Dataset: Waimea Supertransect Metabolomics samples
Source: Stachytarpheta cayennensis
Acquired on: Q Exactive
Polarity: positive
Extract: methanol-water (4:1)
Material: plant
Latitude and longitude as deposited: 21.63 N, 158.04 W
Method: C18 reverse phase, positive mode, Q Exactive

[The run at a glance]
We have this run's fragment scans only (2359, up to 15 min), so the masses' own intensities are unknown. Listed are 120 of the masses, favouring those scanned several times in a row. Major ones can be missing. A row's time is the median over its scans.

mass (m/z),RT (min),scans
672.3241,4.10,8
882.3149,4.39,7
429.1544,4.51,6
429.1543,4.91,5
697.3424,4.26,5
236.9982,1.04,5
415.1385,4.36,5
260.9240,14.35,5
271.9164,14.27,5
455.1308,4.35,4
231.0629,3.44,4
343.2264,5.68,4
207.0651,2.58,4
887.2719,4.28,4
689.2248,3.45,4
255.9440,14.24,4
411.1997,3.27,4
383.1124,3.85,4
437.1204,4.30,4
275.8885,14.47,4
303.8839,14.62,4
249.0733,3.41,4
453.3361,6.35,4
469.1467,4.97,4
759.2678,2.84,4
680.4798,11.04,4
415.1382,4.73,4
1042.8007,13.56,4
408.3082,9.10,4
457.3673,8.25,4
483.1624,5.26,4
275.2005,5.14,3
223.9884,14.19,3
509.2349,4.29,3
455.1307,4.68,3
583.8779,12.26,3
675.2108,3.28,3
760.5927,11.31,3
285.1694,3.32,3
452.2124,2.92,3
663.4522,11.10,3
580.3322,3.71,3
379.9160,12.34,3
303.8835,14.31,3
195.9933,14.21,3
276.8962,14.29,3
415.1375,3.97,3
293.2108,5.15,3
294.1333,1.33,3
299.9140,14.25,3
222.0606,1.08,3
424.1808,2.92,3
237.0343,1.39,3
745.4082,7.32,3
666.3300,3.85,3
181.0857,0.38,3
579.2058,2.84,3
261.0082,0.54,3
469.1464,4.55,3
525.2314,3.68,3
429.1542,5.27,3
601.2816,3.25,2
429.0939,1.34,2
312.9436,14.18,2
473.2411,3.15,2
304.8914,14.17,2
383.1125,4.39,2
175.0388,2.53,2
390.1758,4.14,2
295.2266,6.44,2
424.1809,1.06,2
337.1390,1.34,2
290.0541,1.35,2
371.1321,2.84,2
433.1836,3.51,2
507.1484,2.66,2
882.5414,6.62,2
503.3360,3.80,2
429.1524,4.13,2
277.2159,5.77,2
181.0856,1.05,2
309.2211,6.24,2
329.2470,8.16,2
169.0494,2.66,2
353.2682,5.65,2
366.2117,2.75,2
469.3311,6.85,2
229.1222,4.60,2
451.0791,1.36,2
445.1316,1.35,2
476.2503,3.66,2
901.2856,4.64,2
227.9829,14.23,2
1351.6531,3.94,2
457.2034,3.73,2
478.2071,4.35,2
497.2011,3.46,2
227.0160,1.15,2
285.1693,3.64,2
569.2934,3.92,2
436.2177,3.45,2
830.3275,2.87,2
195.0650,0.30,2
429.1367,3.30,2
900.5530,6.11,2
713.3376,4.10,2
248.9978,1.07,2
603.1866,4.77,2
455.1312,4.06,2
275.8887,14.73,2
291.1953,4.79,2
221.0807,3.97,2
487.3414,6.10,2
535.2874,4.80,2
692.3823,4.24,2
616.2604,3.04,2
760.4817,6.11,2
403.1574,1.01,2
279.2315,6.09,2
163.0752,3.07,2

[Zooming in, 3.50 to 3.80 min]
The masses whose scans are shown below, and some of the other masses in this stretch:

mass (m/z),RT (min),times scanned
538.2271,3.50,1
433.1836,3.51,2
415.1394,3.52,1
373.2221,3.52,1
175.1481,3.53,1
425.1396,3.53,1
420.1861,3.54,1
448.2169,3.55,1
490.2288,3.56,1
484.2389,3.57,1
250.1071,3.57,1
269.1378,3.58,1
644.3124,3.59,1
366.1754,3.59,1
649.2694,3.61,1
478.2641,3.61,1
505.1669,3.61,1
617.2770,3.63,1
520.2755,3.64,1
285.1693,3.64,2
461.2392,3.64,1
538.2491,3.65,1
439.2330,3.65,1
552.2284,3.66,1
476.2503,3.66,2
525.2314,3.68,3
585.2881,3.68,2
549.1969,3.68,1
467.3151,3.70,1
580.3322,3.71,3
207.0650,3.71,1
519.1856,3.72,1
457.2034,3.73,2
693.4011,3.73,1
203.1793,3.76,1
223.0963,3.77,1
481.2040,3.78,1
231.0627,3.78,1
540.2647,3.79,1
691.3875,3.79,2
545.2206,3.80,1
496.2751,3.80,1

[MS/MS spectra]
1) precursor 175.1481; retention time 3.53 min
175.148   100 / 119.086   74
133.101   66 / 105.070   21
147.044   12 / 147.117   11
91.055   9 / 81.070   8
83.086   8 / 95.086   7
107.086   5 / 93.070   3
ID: Ion formula C13H19+; adduct and structure open. Possibly formed in the source. Confidence 1.00.
Peak formulas, by exact mass:
  175.148 C13H19+ precursor
  147.117 C11H15+
  133.101 C10H13+
  119.086 C9H11+
  107.086 C8H11+
  105.070 C8H9+
  95.086 C7H11+
  93.070 C7H9+
  91.055 C7H7+
  83.086 C6H11+
  81.070 C6H9+

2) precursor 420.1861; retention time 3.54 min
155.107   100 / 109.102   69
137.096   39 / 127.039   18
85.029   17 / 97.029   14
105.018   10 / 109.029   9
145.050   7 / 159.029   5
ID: Likely formula C18H26O10 ([M+NH4]+, ion C18H30NO10+). Confidence 0.99. Likely class: Organooxygen compounds.
Peak formulas, by exact mass:
  159.029 C6H7O5+
  155.107 C9H15O2+
  145.050 C6H9O4+
  137.096 C9H13O+
  127.039 C6H7O3+
  109.102 C8H13+
  109.029 C6H5O2+
  105.018 C3H5O4+
  97.029 C5H5O2+
  85.029 C4H5O2+

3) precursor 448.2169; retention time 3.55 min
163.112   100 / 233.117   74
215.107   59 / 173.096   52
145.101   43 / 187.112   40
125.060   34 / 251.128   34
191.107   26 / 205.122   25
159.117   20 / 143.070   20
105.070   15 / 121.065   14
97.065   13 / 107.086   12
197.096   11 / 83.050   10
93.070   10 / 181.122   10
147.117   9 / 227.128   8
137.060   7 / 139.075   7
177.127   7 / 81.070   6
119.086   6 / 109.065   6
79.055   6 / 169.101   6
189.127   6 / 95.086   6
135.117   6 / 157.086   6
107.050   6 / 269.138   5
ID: Likely formula C20H30O10 ([M+NH4]+, ion C20H34NO10+). Confidence 0.99.
Peak formulas, by exact mass:
  269.138 C14H21O5+
  251.128 C14H19O4+
  233.117 C14H17O3+
  227.128 C12H19O4+
  215.107 C14H15O2+
  205.122 C13H17O2+
  197.096 C14H13O+
  191.107 C12H15O2+
  189.127 C13H17O+
  187.112 C13H15O+
  181.122 C11H17O2+
  177.127 C12H17O+
  173.096 C12H13O+
  169.101 C13H13+
  163.112 C11H15O+
  159.117 C12H15+
  157.086 C8H13O3+
  147.117 C11H15+
  145.101 C11H13+
  143.070 C7H11O3+
  139.075 C8H11O2+
  137.060 C8H9O2+
  135.117 C10H15+
  125.060 C7H9O2+
  121.065 C8H9O+
  119.086 C9H11+
  109.065 C7H9O+
  107.086 C8H11+
  107.050 C7H7O+
  105.070 C8H9+
  97.065 C6H9O+
  95.086 C7H11+
  93.070 C7H9+
  83.050 C5H7O+
  81.070 C6H9+
  79.055 C6H7+
Structure candidates for C20H30O10 [M+NH4]+, most likely first:
  CC(C=CC(=O)O)=CC=CCC(OC1OC(CO)C(O)C(O)C1O)C(C)CC(=O)O, p=0.41
  not listed, p=0.59

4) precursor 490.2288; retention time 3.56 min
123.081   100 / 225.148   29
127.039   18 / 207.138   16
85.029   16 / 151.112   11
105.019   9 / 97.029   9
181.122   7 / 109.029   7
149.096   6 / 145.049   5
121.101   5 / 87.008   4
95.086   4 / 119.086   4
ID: Likely formula C22H32O11 ([M+NH4]+, ion C22H36NO11+). Confidence 0.97.
Peak formulas, by exact mass:
  225.148 C13H21O3+
  207.138 C13H19O2+
  181.122 C11H17O2+
  151.112 C10H15O+
  149.096 C10H13O+
  145.049 C6H9O4+
  127.039 C6H7O3+
  123.081 C8H11O+
  121.101 C9H13+
  119.086 C9H11+
  109.029 C6H5O2+
  105.019 C3H5O4+
  97.029 C5H5O2+
  95.086 C7H11+
  87.008 C3H3O3+
  85.029 C4H5O2+

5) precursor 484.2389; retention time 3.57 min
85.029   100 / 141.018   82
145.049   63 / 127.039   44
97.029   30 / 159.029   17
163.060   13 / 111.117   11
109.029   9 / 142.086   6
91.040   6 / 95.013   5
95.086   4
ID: Likely formula C20H34O12 ([M+NH4]+, ion C20H38NO12+). Confidence 0.99.
Peak formulas, by exact mass:
  163.060 C6H11O5+
  159.029 C6H7O5+
  145.049 C6H9O4+
  141.018 C6H5O4+
  127.039 C6H7O3+
  111.117 C8H15+
  109.029 C6H5O2+
  97.029 C5H5O2+
  95.086 C7H11+
  95.013 C5H3O2+
  91.040 C3H7O3+
  85.029 C4H5O2+

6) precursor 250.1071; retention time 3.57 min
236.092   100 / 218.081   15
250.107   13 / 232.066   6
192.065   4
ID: Ion formula C13H16NO4+; adduct and structure open. Confidence 0.97.
Peak formulas, by exact mass:
  250.107 C13H16NO4+ precursor
  236.092 C12H14NO4+
  218.081 C12H12NO3+
  192.065 C10H10NO3+
Structure candidates for C13H15NO4 [M+H]+, most likely first:
  COC(=O)c1cc2c([nH]c1=O)CC(C)(C)CC2=O, p=0.26
  not listed, p=0.74

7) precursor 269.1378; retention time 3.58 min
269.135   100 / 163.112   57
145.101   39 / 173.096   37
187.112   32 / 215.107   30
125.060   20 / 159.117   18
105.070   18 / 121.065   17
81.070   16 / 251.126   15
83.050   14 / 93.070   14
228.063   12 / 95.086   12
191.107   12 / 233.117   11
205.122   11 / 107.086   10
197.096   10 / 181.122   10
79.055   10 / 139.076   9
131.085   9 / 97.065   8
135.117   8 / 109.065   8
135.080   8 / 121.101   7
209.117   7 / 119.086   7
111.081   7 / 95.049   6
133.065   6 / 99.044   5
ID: Level 3: related to the [M+H]+ ion of Verrucarol, CC1=CC2OC3CC(O)C(C)(C2(CO)CC1)C31CO1, with +O -CH2 (+1.9793 Da). Ion C14H21O5+, neutral C14H20O5. The formula is firmer than the structure.
Peak formulas, by exact mass:
  269.135 C14H21O5+ precursor
  233.117 C14H17O3+
  215.107 C14H15O2+
  205.122 C13H17O2+
  197.096 C14H13O+
  191.107 C12H15O2+
  187.112 C13H15O+
  173.096 C12H13O+
  163.112 C11H15O+
  159.117 C12H15+
  145.101 C11H13+
  135.080 C9H11O+
  133.065 C9H9O+
  131.085 C10H11+
  125.060 C7H9O2+
  121.101 C9H13+
  121.065 C8H9O+
  119.086 C9H11+
  111.081 C7H11O+
  109.065 C7H9O+
  107.086 C8H11+
  105.070 C8H9+
  99.044 C5H7O2+
  97.065 C6H9O+
  95.086 C7H11+
  95.049 C6H7O+
  93.070 C7H9+
  83.050 C5H7O+
  81.070 C6H9+
  79.055 C6H7+

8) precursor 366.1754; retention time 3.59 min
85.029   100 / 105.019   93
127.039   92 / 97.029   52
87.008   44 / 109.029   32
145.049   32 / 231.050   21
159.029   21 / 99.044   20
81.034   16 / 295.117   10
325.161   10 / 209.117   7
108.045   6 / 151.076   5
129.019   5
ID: Likely formula C15H24O9 ([M+NH4]+, ion C15H28NO9+). Confidence 0.99.
Peak formulas, by exact mass:
  295.117 C15H19O6+
  209.117 C12H17O3+
  159.029 C6H7O5+
  151.076 C9H11O2+
  145.049 C6H9O4+
  129.019 C5H5O4+
  127.039 C6H7O3+
  109.029 C6H5O2+
  105.019 C3H5O4+
  99.044 C5H7O2+
  97.029 C5H5O2+
  87.008 C3H3O3+
  85.029 C4H5O2+
  81.034 C5H5O+
Structure candidates for C15H24O9 [M+NH4]+, most likely first:
  CCC=CCCOC1OC(COC(=O)CC(=O)O)C(O)C(O)C1O, p=0.43
  not listed, p=0.57

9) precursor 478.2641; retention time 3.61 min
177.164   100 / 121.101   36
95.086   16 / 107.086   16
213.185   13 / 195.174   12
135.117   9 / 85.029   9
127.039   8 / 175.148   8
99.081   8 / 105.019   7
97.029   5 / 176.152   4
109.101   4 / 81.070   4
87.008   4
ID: Likely formula C22H36O10 ([M+NH4]+, ion C22H40NO10+). Confidence 0.97.
Peak formulas, by exact mass:
  213.185 C13H25O2+
  195.174 C13H23O+
  177.164 C13H21+
  175.148 C13H19+
  135.117 C10H15+
  127.039 C6H7O3+
  121.101 C9H13+
  109.101 C8H13+
  107.086 C8H11+
  105.019 C3H5O4+
  99.081 C6H11O+
  97.029 C5H5O2+
  95.086 C7H11+
  87.008 C3H3O3+
  85.029 C4H5O2+
  81.070 C6H9+

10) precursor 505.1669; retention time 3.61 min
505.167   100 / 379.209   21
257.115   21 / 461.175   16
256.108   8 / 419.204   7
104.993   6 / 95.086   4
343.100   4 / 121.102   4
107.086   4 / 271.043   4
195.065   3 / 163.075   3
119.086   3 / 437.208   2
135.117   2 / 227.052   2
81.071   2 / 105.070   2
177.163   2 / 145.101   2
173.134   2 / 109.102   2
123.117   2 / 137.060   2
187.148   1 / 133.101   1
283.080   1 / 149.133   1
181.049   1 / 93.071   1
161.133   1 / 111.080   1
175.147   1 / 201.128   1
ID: Elutes with scan 5, and together they fit one molecule, C20H34O12, as [M+NH4]+ there and [M+K]+ here. That would make the ion C20H34KO12+.

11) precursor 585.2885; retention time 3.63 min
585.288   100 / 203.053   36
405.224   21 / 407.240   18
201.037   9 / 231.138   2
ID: Likely formula C27H46O12 ([M+Na]+, ion C27H46NaO12+). Confidence 0.98. Likely class: Prenol lipids.
Peak formulas, by exact mass:
  585.288 C27H46NaO12+ precursor
  407.240 C21H36NaO6+
  405.224 C21H34NaO6+
  231.138 C15H19O2+
  203.053 C6H12NaO6+
  201.037 C6H10NaO6+

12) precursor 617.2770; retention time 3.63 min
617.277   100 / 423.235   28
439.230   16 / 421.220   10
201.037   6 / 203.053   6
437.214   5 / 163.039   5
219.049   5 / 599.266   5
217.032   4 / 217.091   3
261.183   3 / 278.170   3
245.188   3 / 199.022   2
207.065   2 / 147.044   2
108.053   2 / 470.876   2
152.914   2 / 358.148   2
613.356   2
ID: Likely formula C27H46O14 ([M+Na]+, ion C27H46NaO14+). Confidence 0.94.
Peak formulas, by exact mass:
  617.277 C27H46NaO14+ precursor
  599.266 C27H44NaO13+
  439.230 C21H36NaO8+
  437.214 C21H34NaO8+
  423.235 C21H36NaO7+
  421.220 C21H34NaO7+
  261.183 C15H26NaO2+
  245.188 C15H26NaO+
  219.049 C6H12NaO7+
  217.032 C6H10NaO7+
  207.065 C11H11O4+
  203.053 C6H12NaO6+
  201.037 C6H10NaO6+
  199.022 C6H8NaO6+
  163.039 C9H7O3+
  147.044 C9H7O2+

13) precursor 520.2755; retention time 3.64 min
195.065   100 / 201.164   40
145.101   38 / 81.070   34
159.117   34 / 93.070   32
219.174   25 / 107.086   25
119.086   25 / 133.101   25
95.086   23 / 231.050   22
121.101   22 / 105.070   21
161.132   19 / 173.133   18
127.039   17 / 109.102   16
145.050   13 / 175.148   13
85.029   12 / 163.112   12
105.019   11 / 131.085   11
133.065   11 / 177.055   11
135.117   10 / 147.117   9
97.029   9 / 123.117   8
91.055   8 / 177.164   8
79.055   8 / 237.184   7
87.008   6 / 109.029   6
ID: Likely formula C24H38O11 ([M+NH4]+, ion C24H42NO11+). Confidence 0.96.
Peak formulas, by exact mass:
  237.184 C15H25O2+
  231.050 C9H11O7+
  219.174 C15H23O+
  201.164 C15H21+
  195.065 C10H11O4+
  177.164 C13H21+
  177.055 C10H9O3+
  175.148 C13H19+
  173.133 C13H17+
  163.112 C11H15O+
  161.132 C12H17+
  159.117 C12H15+
  147.117 C11H15+
  145.101 C11H13+
  145.050 C6H9O4+
  135.117 C10H15+
  133.101 C10H13+
  133.065 C9H9O+
  131.085 C10H11+
  127.039 C6H7O3+
  123.117 C9H15+
  121.101 C9H13+
  119.086 C9H11+
  109.102 C8H13+
  109.029 C6H5O2+
  107.086 C8H11+
  105.070 C8H9+
  105.019 C3H5O4+
  97.029 C5H5O2+
  95.086 C7H11+
  93.070 C7H9+
  91.055 C7H7+
  87.008 C3H3O3+
  85.029 C4H5O2+
  81.070 C6H9+
  79.055 C6H7+

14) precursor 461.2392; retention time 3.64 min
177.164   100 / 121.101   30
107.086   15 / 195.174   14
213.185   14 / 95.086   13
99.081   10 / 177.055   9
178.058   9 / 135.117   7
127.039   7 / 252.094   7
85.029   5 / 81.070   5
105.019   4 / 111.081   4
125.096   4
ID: Comes out with scan 9, and together they fit one molecule, C22H36O10, as [M+NH4]+ there and [M+H]+ here. That would make the ion C22H37O10+.
Peak formulas, by exact mass:
  213.185 C13H25O2+
  195.174 C13H23O+
  177.164 C13H21+
  177.055 C10H9O3+
  135.117 C10H15+
  127.039 C6H7O3+
  125.096 C8H13O+
  121.101 C9H13+
  111.081 C7H11O+
  107.086 C8H11+
  105.019 C3H5O4+
  99.081 C6H11O+
  95.086 C7H11+
  85.029 C4H5O2+
  81.070 C6H9+

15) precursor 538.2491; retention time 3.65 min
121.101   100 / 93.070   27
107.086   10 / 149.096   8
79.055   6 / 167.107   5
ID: Likely formula C23H36O13 ([M+NH4]+, ion C23H40NO13+). Confidence 0.94.
Peak formulas, by exact mass:
  167.107 C10H15O2+
  149.096 C10H13O+
  121.101 C9H13+
  107.086 C8H11+
  93.070 C7H9+
  79.055 C6H7+

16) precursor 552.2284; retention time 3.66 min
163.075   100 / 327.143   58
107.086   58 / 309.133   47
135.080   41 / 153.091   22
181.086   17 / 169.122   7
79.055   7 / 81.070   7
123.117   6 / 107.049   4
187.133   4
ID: Likely formula C23H34O14 ([M+NH4]+, ion C23H38NO14+). Confidence 0.83.
Peak formulas, by exact mass:
  327.143 C16H23O7+
  309.133 C16H21O6+
  187.133 C10H19O3+
  181.086 C10H13O3+
  169.122 C10H17O2+
  163.075 C10H11O2+
  153.091 C9H13O2+
  135.080 C9H11O+
  123.117 C9H15+
  107.086 C8H11+
  107.049 C7H7O+
  81.070 C6H9+
  79.055 C6H7+

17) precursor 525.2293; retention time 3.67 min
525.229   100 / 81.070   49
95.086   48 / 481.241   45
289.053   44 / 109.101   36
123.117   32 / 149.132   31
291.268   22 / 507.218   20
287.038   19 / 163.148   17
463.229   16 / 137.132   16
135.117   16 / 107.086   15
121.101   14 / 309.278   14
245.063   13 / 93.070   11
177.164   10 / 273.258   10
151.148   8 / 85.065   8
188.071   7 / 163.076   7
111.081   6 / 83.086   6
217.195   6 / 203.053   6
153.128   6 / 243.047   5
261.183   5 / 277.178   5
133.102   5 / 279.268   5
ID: Appears at about the same time as scan 13, and the two masses fit one molecule, C24H38O11, as [M+NH4]+ there and [M+Na]+ here. So this ion is probably C24H38NaO11+.
Peak formulas, by exact mass:
  525.229 C24H38NaO11+ precursor
  481.241 C23H38NaO9+
  463.229 C23H36NaO8+
  309.278 C20H37O2+
  291.268 C20H35O+
  289.053 C9H14NaO9+
  287.038 C9H12NaO9+
  279.268 C19H35O+
  277.178 C15H26NaO3+
  273.258 C20H33+
  261.183 C15H26NaO2+
  245.063 C8H14NaO7+
  243.047 C8H12NaO7+
  217.195 C16H25+
  203.053 C6H12NaO6+
  177.164 C13H21+
  163.148 C12H19+
  163.076 C10H11O2+
  153.128 C10H17O+
  151.148 C11H19+
  149.132 C11H17+
  137.132 C10H17+
  135.117 C10H15+
  133.102 C10H13+
  123.117 C9H15+
  121.101 C9H13+
  111.081 C7H11O+
  109.101 C8H13+
  107.086 C8H11+
  95.086 C7H11+
  93.070 C7H9+
  85.065 C5H9O+
  83.086 C6H11+
  81.070 C6H9+

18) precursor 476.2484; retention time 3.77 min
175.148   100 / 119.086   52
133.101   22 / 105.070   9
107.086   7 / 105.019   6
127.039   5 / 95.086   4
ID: Likely formula C22H34O10 ([M+NH4]+, ion C22H38NO10+). Confidence 0.99. Likely class: Prenol lipids.
Peak formulas, by exact mass:
  175.148 C13H19+
  133.101 C10H13+
  127.039 C6H7O3+
  119.086 C9H11+
  107.086 C8H11+
  105.070 C8H9+
  105.019 C3H5O4+
  95.086 C7H11+

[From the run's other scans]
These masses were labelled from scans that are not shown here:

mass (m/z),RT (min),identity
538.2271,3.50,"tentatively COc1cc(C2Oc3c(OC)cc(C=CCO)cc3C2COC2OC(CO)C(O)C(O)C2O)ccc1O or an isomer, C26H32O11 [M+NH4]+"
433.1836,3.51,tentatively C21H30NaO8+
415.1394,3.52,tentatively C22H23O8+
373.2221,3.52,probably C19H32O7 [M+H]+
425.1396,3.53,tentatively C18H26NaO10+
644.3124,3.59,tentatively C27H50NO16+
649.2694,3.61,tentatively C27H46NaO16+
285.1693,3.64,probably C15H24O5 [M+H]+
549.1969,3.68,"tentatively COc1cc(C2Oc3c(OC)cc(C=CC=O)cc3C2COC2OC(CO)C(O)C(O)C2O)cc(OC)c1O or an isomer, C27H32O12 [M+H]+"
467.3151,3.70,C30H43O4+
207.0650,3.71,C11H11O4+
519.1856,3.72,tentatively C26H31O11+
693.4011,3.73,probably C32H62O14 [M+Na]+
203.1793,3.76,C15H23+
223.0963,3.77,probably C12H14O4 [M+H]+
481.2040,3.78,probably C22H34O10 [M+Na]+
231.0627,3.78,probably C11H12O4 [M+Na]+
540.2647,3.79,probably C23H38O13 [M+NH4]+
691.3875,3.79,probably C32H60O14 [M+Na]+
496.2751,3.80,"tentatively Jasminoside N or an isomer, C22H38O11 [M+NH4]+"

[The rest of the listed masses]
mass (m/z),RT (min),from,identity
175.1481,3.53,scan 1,C13H19+
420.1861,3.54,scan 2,probably C18H26O10 [M+NH4]+
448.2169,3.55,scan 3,probably C20H30O10 [M+NH4]+
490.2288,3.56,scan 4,probably C22H32O11 [M+NH4]+
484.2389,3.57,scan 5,probably C20H34O12 [M+NH4]+
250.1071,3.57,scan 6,C13H16NO4+
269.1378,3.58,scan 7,probably C14H20O5 [M+H]+
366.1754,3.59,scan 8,probably C15H24O9 [M+NH4]+
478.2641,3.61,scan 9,probably C22H36O10 [M+NH4]+
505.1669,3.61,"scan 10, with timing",probably [M+K]+ of the molecule that gives 484.2389 (C20H34O12)
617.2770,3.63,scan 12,probably C27H46O14 [M+Na]+
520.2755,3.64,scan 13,probably C24H38O11 [M+NH4]+
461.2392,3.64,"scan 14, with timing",probably [M+H]+ of the molecule that gives 478.2641 (C22H36O10)
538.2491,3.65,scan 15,probably C23H36O13 [M+NH4]+
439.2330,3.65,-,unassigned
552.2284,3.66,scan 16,probably C23H34O14 [M+NH4]+
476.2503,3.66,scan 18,probably C22H34O10 [M+NH4]+
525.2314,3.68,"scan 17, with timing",probably [M+Na]+ of the molecule that gives 520.2755 (C24H38O11)
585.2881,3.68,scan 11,probably C27H46O12 [M+Na]+
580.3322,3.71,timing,probably [M+NH4]+ of the molecule that gives 585.2881 (C27H46O12)
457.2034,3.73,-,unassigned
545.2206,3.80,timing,probably [M+Na]+ of the molecule that gives 540.2647 (C23H38O13)

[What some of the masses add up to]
- At 3.57 min, 2 masses probably come from one molecule, C20H34O12: 484.2389 [M+NH4]+ and 505.1669 [M+K]+.
- At 3.61 min, 2 masses probably come from one molecule, C22H36O10: 478.2641 [M+NH4]+ and 461.2392 [M+H]+.
- At 3.64 min, 2 masses probably come from one molecule, C24H38O11: 520.2755 [M+NH4]+ and 525.2314 [M+Na]+.
- At 3.68 min, 2 masses probably come from one molecule, C27H46O12: 585.2881 [M+Na]+ and 580.3322 [M+NH4]+.
- At 3.79 min, 2 masses probably come from one molecule, C23H38O13: 540.2647 [M+NH4]+ and 545.2206 [M+Na]+.